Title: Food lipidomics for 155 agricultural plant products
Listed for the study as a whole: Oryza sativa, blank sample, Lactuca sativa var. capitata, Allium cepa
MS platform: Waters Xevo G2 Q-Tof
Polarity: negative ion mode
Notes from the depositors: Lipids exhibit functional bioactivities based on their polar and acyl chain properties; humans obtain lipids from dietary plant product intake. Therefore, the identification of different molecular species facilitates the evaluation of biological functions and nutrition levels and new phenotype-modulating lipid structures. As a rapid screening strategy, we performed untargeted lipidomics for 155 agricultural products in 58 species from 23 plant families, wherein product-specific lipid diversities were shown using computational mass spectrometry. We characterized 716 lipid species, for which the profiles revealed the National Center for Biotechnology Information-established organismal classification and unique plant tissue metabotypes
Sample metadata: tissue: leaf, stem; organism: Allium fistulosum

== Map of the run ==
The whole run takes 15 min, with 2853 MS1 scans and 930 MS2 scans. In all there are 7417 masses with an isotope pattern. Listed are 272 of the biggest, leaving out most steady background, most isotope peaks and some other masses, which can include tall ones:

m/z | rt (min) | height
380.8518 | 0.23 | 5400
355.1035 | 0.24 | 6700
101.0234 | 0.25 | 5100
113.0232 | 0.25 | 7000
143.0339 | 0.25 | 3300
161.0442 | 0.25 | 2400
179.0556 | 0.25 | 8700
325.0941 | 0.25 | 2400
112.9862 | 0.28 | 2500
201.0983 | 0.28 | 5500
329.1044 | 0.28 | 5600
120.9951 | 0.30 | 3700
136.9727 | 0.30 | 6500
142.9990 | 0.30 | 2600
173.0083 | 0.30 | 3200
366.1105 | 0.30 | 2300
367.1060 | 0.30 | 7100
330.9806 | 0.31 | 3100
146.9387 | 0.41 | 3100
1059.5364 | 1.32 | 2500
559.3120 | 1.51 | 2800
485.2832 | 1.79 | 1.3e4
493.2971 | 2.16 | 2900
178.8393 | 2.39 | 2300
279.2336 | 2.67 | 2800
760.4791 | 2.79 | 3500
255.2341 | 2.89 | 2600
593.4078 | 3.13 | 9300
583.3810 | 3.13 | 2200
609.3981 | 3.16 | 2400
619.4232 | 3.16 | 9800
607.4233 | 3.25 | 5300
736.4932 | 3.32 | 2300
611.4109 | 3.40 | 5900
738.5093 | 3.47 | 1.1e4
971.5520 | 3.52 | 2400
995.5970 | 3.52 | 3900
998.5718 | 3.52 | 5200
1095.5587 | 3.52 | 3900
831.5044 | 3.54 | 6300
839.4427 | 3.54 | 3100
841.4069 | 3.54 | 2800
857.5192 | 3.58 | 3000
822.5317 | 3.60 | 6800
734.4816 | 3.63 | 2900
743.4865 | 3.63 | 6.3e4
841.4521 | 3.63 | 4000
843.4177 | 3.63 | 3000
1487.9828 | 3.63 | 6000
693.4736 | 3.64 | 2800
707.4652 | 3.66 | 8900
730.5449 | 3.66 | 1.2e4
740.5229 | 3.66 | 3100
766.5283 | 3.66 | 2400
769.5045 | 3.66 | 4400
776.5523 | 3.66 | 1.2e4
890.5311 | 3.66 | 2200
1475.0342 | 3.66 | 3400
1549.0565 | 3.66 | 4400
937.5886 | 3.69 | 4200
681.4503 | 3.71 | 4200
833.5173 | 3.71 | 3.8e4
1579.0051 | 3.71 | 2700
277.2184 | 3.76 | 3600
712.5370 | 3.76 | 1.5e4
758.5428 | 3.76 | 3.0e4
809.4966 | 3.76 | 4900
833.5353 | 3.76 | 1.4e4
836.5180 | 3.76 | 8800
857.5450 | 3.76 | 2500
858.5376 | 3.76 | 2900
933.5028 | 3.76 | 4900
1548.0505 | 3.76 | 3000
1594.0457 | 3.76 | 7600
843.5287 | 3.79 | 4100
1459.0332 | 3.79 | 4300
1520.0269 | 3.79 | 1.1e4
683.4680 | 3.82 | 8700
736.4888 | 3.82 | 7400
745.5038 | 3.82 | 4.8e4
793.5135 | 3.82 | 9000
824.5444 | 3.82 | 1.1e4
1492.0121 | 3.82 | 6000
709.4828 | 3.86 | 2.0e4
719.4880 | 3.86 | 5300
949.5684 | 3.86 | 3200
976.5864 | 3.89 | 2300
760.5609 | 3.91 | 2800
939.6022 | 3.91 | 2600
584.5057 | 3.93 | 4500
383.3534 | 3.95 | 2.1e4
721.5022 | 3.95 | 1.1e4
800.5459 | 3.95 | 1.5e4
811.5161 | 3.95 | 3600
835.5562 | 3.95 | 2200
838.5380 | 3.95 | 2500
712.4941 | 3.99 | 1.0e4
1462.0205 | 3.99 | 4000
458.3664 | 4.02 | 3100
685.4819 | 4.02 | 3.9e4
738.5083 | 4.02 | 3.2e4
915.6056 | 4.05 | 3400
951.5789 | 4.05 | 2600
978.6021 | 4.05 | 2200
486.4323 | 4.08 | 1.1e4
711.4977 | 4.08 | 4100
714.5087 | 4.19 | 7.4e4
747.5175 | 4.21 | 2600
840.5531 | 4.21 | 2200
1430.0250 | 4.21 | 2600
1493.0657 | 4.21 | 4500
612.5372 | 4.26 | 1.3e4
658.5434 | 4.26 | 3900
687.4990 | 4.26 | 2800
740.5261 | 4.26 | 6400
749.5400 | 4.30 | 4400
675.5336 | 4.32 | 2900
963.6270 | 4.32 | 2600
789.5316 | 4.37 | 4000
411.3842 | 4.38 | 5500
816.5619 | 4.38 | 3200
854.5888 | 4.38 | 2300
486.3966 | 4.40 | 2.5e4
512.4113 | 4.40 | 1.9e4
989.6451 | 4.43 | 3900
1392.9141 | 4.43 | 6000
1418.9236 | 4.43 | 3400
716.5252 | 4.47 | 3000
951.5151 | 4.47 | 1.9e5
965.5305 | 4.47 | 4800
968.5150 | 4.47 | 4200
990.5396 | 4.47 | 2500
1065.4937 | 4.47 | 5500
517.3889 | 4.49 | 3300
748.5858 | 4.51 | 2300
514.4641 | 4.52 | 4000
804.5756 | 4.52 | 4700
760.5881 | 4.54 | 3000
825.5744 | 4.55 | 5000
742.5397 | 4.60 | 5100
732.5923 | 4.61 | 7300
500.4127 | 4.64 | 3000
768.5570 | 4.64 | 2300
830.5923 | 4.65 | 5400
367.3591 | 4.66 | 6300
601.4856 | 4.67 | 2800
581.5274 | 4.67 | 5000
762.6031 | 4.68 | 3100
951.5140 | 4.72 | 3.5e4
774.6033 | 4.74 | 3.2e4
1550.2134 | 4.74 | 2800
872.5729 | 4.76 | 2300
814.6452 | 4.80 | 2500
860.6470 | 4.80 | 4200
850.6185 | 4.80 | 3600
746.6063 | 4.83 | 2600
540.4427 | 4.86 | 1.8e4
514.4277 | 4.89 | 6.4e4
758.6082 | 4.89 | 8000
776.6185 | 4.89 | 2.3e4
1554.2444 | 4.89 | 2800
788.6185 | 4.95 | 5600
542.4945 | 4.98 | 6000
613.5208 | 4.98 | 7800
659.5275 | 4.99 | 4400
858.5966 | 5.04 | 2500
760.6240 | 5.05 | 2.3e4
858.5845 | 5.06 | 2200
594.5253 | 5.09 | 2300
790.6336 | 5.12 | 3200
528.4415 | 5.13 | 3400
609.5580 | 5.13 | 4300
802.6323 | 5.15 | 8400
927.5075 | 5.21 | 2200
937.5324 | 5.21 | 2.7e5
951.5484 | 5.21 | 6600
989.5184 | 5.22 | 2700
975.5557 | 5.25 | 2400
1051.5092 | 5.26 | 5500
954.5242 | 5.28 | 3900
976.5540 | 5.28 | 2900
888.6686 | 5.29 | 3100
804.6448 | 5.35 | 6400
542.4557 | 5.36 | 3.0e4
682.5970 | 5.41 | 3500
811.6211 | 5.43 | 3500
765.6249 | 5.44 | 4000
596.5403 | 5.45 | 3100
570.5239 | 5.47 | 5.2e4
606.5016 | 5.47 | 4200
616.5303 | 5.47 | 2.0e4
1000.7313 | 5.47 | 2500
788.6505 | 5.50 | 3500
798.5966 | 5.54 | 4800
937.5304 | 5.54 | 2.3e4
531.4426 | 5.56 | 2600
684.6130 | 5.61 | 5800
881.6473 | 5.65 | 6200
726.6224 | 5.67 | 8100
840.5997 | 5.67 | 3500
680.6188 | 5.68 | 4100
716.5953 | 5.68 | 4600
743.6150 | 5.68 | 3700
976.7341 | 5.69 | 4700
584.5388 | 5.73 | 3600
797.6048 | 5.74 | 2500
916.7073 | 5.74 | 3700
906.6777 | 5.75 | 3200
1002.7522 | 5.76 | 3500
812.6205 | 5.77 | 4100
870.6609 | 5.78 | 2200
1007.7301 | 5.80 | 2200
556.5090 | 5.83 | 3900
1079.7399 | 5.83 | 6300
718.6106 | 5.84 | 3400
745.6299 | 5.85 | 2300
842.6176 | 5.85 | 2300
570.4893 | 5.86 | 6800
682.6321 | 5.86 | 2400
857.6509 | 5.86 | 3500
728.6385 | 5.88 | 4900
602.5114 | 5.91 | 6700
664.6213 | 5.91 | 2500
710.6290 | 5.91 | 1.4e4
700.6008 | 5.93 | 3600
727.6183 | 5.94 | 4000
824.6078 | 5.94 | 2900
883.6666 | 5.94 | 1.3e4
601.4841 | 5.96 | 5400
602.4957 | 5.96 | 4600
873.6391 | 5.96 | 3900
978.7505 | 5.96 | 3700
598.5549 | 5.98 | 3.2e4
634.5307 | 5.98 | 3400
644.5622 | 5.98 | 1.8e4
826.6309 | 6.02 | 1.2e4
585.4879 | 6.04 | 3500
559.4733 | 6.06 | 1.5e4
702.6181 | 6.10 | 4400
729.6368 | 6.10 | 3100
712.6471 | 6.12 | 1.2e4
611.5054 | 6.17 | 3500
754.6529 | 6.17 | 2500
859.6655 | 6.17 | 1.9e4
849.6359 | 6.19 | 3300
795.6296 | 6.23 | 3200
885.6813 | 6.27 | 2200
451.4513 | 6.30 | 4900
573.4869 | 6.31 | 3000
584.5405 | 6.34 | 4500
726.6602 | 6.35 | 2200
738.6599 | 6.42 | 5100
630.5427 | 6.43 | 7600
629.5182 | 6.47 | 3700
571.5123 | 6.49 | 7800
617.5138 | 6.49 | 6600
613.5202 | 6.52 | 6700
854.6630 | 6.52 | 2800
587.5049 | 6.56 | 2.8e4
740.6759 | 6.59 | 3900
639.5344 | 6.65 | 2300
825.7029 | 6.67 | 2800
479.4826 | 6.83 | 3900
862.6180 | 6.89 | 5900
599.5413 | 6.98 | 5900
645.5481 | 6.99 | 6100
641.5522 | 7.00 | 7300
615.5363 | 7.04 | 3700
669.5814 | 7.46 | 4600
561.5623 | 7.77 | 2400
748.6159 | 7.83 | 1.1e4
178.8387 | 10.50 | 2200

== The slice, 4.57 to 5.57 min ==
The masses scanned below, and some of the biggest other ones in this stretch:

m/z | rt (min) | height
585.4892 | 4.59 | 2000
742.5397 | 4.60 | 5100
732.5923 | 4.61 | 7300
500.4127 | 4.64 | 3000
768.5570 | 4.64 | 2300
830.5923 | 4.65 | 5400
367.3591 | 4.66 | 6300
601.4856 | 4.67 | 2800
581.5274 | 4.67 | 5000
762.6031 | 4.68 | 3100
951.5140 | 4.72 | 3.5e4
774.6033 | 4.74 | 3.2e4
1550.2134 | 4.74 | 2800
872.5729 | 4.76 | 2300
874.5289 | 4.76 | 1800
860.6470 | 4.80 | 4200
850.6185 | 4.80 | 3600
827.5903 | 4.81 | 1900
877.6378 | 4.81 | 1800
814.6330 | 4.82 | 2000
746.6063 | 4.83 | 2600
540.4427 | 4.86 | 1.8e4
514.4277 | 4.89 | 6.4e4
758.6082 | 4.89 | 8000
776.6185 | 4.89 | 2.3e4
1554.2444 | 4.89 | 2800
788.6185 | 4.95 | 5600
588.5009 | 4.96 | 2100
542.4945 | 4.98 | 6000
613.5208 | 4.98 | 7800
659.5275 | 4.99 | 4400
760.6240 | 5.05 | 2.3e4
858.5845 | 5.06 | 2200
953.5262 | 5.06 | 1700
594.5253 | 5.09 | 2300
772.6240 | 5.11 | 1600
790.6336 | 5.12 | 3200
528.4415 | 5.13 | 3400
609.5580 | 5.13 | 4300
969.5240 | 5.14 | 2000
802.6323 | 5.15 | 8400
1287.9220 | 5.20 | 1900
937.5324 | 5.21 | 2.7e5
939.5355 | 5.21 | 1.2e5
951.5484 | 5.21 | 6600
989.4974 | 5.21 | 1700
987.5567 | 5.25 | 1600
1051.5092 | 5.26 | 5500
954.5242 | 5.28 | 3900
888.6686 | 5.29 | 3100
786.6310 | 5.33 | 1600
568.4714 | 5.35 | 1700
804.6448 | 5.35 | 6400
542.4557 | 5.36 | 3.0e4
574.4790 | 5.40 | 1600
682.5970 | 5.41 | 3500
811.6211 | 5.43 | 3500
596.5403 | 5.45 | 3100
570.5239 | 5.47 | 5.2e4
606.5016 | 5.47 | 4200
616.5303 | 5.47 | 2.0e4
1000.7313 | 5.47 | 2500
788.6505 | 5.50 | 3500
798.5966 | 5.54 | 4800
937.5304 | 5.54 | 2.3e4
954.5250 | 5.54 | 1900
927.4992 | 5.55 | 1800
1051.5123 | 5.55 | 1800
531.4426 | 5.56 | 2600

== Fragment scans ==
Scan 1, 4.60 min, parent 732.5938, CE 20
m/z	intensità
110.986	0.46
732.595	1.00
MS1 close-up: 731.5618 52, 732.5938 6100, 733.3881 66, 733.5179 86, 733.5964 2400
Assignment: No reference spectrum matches. Tentative formulas, best first: C41H83NO7P- 0.86.

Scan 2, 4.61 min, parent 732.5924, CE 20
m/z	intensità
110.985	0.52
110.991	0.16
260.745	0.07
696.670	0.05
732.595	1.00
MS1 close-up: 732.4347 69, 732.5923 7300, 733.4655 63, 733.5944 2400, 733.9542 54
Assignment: Best ion formula, uncertain: C41H83NO7P-.
Assigned peaks:
732.595 precursor
110.985 CH4O4P-

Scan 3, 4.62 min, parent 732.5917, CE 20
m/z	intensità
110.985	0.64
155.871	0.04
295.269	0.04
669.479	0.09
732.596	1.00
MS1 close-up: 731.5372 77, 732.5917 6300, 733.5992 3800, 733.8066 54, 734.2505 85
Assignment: Best ion formula, uncertain: C41H83NO7P-.
Assigned peaks:
732.596 precursor
110.985 CH4O4P-

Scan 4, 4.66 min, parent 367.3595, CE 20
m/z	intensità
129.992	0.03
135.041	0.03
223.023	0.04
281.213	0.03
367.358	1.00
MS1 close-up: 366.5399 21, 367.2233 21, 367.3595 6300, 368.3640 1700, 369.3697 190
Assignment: The ion is C24H47O2-. A better scan would help confirm this.

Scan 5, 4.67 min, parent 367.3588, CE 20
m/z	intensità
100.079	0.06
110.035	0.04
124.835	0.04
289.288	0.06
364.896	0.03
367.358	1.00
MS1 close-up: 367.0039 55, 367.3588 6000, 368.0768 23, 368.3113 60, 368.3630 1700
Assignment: The ion is C24H47O2-.

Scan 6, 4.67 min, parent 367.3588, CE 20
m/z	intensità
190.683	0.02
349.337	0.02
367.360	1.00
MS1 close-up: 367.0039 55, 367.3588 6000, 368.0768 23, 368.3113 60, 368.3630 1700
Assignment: The ion is C24H47O2-. A better scan would help confirm this.

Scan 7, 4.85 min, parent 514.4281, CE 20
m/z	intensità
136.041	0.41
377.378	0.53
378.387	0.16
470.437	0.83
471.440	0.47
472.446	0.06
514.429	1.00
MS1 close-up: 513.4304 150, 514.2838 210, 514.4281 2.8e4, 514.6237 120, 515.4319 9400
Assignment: The ion is C33H56NO3-. Class: Benzene and substituted derivatives.
Assigned peaks:
514.429 precursor
470.437 C32H56NO- (CO2 lost)
377.378 C26H49O-
136.041 C7H6NO2-

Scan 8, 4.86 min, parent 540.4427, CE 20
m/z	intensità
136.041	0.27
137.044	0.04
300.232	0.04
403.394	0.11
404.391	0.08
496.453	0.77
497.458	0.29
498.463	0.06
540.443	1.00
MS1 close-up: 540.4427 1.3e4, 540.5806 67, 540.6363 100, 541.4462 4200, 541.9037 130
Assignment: Likely formula C35H59NO3 ([M-H]-, ion C35H58NO3-). Class: Benzene and substituted derivatives.
Assigned peaks:
540.443 precursor
496.453 C34H58NO- (CO2 lost)
404.391 C27H50NO-
403.394 C28H51O-
300.232 C20H30NO-
136.041 C7H6NO2-

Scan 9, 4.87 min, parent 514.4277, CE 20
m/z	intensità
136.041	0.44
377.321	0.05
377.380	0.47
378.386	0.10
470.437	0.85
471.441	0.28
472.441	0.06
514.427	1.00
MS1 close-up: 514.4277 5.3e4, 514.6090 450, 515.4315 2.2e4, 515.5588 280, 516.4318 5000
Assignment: The ion is C33H56NO3-. Class: Benzene and substituted derivatives.
Assigned peaks:
514.427 precursor
470.437 C32H56NO- (CO2 lost)
377.380 C26H49O-
136.041 C7H6NO2-

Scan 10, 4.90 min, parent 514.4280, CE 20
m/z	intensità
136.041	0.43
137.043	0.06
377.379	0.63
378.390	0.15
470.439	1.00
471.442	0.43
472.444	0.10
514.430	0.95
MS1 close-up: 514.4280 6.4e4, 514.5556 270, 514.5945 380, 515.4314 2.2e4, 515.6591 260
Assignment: The ion is C33H56NO3-. Class: Benzene and substituted derivatives.
Assigned peaks:
514.430 precursor
470.439 C32H56NO- (CO2 lost)
377.379 C26H49O-
136.041 C7H6NO2-

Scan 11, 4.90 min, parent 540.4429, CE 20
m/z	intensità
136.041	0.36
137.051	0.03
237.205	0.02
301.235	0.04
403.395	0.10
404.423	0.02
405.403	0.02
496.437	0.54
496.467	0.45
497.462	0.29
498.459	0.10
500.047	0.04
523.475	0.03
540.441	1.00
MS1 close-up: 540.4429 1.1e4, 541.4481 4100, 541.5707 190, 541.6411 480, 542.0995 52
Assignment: The ion is C35H58NO3-. A better scan would help confirm this.

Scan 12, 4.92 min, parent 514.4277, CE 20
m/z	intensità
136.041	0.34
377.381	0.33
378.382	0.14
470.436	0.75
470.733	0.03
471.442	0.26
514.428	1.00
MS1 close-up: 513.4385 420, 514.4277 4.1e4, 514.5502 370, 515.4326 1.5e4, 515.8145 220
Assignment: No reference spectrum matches. Tentative formulas, best first: C33H56NO3- 0.67. If right, neutral C33H57NO3, [M-H]-. If C33H56NO3-: assigned product ions: 470.436 C32H56NO-, 377.381 C26H49O-, 136.041 C7H6NO2-. Neutral losses: CO2 to 470.436.

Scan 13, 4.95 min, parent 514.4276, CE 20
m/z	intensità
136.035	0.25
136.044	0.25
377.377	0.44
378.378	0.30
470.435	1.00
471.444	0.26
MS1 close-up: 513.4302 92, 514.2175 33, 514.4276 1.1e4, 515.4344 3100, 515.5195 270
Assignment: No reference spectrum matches. Tentative formulas, best first: C33H56NO3- 0.41.

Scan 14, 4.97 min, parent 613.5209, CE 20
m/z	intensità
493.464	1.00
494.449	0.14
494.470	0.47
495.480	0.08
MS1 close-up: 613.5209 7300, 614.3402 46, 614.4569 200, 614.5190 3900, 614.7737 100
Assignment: Likely formula C40H70O4 ([M-H]-, ion C40H69O4-).
Assigned peaks:
495.480 C32H63O3-
494.449 C35H58O-•
493.464 C32H61O3-

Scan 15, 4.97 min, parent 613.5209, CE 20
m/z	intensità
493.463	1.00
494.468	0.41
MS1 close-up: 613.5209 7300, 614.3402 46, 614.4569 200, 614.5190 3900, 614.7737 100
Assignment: Likely formula C40H70O4 ([M-H]-, ion C40H69O4-).
Assigned peaks:
493.463 C32H61O3-

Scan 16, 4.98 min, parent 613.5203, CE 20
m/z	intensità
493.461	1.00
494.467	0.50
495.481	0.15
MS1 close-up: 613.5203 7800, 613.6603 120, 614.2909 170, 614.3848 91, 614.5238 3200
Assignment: Likely formula C40H70O4 ([M-H]-, ion C40H69O4-).
Assigned peaks:
495.481 C32H63O3-
493.461 C32H61O3-

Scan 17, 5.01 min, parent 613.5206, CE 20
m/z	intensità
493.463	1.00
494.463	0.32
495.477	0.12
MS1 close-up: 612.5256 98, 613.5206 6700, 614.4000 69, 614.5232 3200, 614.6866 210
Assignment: Likely formula C40H70O4 ([M-H]-, ion C40H69O4-).
Assigned peaks:
495.477 C32H63O3-
493.463 C32H61O3-

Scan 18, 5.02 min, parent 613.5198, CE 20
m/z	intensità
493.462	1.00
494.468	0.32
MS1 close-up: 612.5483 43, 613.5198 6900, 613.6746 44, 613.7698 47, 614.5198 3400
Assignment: Likely formula C40H70O4 ([M-H]-, ion C40H69O4-). A better scan would help confirm this.
Assigned peaks:
493.462 C32H61O3-

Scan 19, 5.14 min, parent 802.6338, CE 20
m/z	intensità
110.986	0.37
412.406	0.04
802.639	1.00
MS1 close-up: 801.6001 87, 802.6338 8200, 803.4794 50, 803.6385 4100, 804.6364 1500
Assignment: Best ion formula, uncertain: C45H89NO8P-.
Assigned peaks:
802.639 precursor
110.986 CH4O4P-

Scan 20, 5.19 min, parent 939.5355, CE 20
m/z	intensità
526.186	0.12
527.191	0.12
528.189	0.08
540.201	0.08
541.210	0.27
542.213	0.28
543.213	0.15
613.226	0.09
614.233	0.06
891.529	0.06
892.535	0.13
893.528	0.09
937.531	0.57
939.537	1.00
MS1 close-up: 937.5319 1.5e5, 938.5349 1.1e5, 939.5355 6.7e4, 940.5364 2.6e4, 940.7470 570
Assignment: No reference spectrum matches. No confident formula. Neutral losses: CH2O2 to 893.528, CH4S to 891.529.

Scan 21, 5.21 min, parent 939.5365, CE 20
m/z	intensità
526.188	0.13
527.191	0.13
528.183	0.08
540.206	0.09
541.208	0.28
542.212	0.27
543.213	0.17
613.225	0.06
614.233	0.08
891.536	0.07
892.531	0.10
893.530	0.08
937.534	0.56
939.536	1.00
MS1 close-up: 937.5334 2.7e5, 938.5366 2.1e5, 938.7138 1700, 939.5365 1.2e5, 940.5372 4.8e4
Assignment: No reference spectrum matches. No confident formula. Neutral losses: CH2O2 to 893.530, CH4S to 891.536.

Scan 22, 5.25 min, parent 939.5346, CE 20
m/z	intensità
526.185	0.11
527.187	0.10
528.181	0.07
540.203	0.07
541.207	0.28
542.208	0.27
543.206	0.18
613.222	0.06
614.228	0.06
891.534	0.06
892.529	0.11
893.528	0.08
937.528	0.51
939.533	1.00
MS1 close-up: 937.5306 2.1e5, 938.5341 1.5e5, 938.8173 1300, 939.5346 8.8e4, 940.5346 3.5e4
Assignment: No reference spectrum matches. No confident formula. Neutral losses: CH2O2 to 893.528, CH4S to 891.534.

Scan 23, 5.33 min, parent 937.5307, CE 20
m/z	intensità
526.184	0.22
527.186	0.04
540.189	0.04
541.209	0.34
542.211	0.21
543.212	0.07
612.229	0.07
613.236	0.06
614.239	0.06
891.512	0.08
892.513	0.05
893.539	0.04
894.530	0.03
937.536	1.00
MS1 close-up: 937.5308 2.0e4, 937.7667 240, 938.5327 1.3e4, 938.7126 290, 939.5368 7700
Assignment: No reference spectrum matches. No confident formula. Neutral losses: CO2 to 893.539, CH3NO to 892.513.

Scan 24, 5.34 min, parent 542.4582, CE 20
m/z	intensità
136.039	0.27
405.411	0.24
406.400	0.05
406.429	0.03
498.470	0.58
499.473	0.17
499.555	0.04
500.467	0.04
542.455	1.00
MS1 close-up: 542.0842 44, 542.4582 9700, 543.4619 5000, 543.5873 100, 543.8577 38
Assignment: Best ion formula, uncertain: C35H60NO3-. Class: Benzene and substituted derivatives. A better scan would help confirm this.
Assigned peaks:
542.455 precursor
498.470 C34H60NO- (CO2 lost)
405.411 C28H53O-

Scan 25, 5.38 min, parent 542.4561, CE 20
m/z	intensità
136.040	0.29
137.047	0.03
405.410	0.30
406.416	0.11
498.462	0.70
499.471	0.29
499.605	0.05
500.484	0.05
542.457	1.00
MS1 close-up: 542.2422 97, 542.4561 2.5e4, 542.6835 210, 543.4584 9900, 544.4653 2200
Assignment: Best ion formula, uncertain: C35H60NO3-. A better scan would help confirm this.

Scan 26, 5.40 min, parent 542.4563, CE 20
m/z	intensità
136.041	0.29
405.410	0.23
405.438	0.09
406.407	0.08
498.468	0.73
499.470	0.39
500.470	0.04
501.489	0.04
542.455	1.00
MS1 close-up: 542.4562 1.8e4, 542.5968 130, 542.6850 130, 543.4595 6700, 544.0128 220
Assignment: Best ion formula, uncertain: C35H60NO3-. Class: Benzene and substituted derivatives.
Assigned peaks:
542.455 precursor
498.468 C34H60NO- (CO2 lost)
406.407 C27H52NO-
405.410 C28H53O-
136.041 C7H6NO2-

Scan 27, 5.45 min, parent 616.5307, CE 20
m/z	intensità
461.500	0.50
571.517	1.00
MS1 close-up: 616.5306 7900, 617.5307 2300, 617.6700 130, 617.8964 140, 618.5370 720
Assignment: Best ion formula, uncertain: C39H70NO4-. This ion alone may not settle the call. Some main peaks are unassigned, so the spectrum may be mixed.

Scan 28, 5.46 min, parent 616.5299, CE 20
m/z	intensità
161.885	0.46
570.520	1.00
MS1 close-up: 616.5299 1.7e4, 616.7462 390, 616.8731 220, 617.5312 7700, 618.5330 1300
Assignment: The ion is C39H70NO4-. This ion alone may not settle the call.

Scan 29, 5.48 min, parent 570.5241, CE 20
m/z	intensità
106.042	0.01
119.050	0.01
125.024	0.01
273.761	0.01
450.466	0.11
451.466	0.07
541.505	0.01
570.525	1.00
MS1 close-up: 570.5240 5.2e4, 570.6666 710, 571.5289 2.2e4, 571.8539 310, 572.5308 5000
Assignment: Comes out with scan 27, and together they fit one molecule, C38H69NO2, as [M+HCOO]- there and [M-H]- here. The ion is then C38H68NO2-.

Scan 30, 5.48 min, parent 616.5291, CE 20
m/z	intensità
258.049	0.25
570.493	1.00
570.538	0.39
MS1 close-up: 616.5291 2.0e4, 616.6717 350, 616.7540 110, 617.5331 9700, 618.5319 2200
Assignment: The ion is C39H70NO4-. Class: Phenols. This ion alone may not settle the call.
Assigned peaks:
570.493 C37H64NO3- (C2H6O lost)

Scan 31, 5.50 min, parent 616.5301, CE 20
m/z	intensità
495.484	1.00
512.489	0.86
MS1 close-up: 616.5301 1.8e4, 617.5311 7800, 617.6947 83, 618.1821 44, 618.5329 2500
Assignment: The ion is C39H70NO4-. Class: Phenols. This ion alone may not settle the call.
Assigned peaks:
495.484 C35H61N-•

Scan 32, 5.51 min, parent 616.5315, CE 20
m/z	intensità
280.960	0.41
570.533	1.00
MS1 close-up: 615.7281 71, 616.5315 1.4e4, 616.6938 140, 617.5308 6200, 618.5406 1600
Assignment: The ion is C39H70NO4-. This ion alone may not settle the call.

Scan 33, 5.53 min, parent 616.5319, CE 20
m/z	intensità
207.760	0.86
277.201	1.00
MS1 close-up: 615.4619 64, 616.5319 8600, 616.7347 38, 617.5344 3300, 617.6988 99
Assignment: Best ion formula, uncertain: C39H70NO4-. This ion alone may not settle the call. Some main peaks are unassigned, so the spectrum may be mixed.

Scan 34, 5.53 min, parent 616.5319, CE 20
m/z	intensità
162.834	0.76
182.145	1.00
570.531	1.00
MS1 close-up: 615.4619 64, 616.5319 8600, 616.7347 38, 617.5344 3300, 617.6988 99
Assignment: The ion is C39H70NO4-. This ion alone may not settle the call. Some main peaks are unassigned, so the spectrum may be mixed.

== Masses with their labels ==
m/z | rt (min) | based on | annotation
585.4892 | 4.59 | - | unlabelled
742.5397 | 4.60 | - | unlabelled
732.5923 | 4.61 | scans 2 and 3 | tentatively C41H83NO7P-
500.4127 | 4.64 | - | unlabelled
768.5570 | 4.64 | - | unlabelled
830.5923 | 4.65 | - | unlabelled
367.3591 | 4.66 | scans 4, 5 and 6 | probably C24H47O2-
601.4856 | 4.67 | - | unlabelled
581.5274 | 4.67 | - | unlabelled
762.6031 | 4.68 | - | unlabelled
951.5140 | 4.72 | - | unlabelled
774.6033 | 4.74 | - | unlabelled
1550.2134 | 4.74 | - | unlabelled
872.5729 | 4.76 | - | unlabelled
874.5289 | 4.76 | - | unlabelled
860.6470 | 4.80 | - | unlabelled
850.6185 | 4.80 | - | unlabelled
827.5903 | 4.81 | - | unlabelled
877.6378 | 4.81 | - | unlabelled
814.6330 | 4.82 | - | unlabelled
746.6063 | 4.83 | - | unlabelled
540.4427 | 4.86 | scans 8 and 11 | probably C35H59NO3 [M-H]-
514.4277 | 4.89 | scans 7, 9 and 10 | C33H56NO3-
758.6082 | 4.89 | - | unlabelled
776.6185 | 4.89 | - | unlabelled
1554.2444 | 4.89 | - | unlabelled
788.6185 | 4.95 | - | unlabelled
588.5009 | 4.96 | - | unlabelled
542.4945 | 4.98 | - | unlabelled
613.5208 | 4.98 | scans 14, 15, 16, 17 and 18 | probably C40H70O4 [M-H]-
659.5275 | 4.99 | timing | probably [M+HCOO]- of the molecule that gives 613.5208 (C40H70O4)
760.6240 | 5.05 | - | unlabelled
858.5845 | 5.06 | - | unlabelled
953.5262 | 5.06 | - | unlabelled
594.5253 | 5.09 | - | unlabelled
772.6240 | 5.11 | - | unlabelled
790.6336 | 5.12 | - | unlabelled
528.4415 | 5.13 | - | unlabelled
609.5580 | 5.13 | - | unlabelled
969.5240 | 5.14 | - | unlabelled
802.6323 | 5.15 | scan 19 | tentatively C45H89NO8P-
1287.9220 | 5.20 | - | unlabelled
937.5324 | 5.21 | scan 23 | unlabelled
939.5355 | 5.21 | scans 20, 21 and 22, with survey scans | probably an isotope peak of 937.5324
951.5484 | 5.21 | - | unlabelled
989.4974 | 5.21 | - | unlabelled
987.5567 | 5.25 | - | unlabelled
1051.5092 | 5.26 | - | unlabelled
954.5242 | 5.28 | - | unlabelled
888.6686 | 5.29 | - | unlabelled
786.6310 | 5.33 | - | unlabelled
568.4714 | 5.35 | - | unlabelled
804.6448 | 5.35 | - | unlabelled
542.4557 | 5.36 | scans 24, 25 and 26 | tentatively C35H60NO3-
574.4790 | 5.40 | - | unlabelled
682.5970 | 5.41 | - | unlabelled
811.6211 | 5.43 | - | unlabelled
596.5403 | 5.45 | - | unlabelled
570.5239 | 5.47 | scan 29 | probably C38H68NO2-, which with 616.5303 and 606.5016 fits [M-H]- of C38H69NO2
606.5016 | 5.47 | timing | probably [M+Cl]- of the molecule that gives 570.5239 (C38H69NO2)
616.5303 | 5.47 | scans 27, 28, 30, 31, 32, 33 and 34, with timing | probably [M+HCOO]- of the molecule that gives 570.5239 (C38H69NO2)
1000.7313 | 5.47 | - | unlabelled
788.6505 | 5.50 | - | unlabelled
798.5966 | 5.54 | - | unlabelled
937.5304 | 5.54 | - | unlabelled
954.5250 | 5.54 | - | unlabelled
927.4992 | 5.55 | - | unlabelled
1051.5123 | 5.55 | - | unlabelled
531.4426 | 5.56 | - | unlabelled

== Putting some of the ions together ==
- At 4.98 min, 2 masses probably come from one molecule, C40H70O4: 613.5208 [M-H]- and 659.5275 [M+HCOO]-.
- At 5.47 min, 3 masses probably come from one molecule, C38H69NO2: 570.5239 [M-H]-, 616.5303 [M+HCOO]- and 606.5016 [M+Cl]-.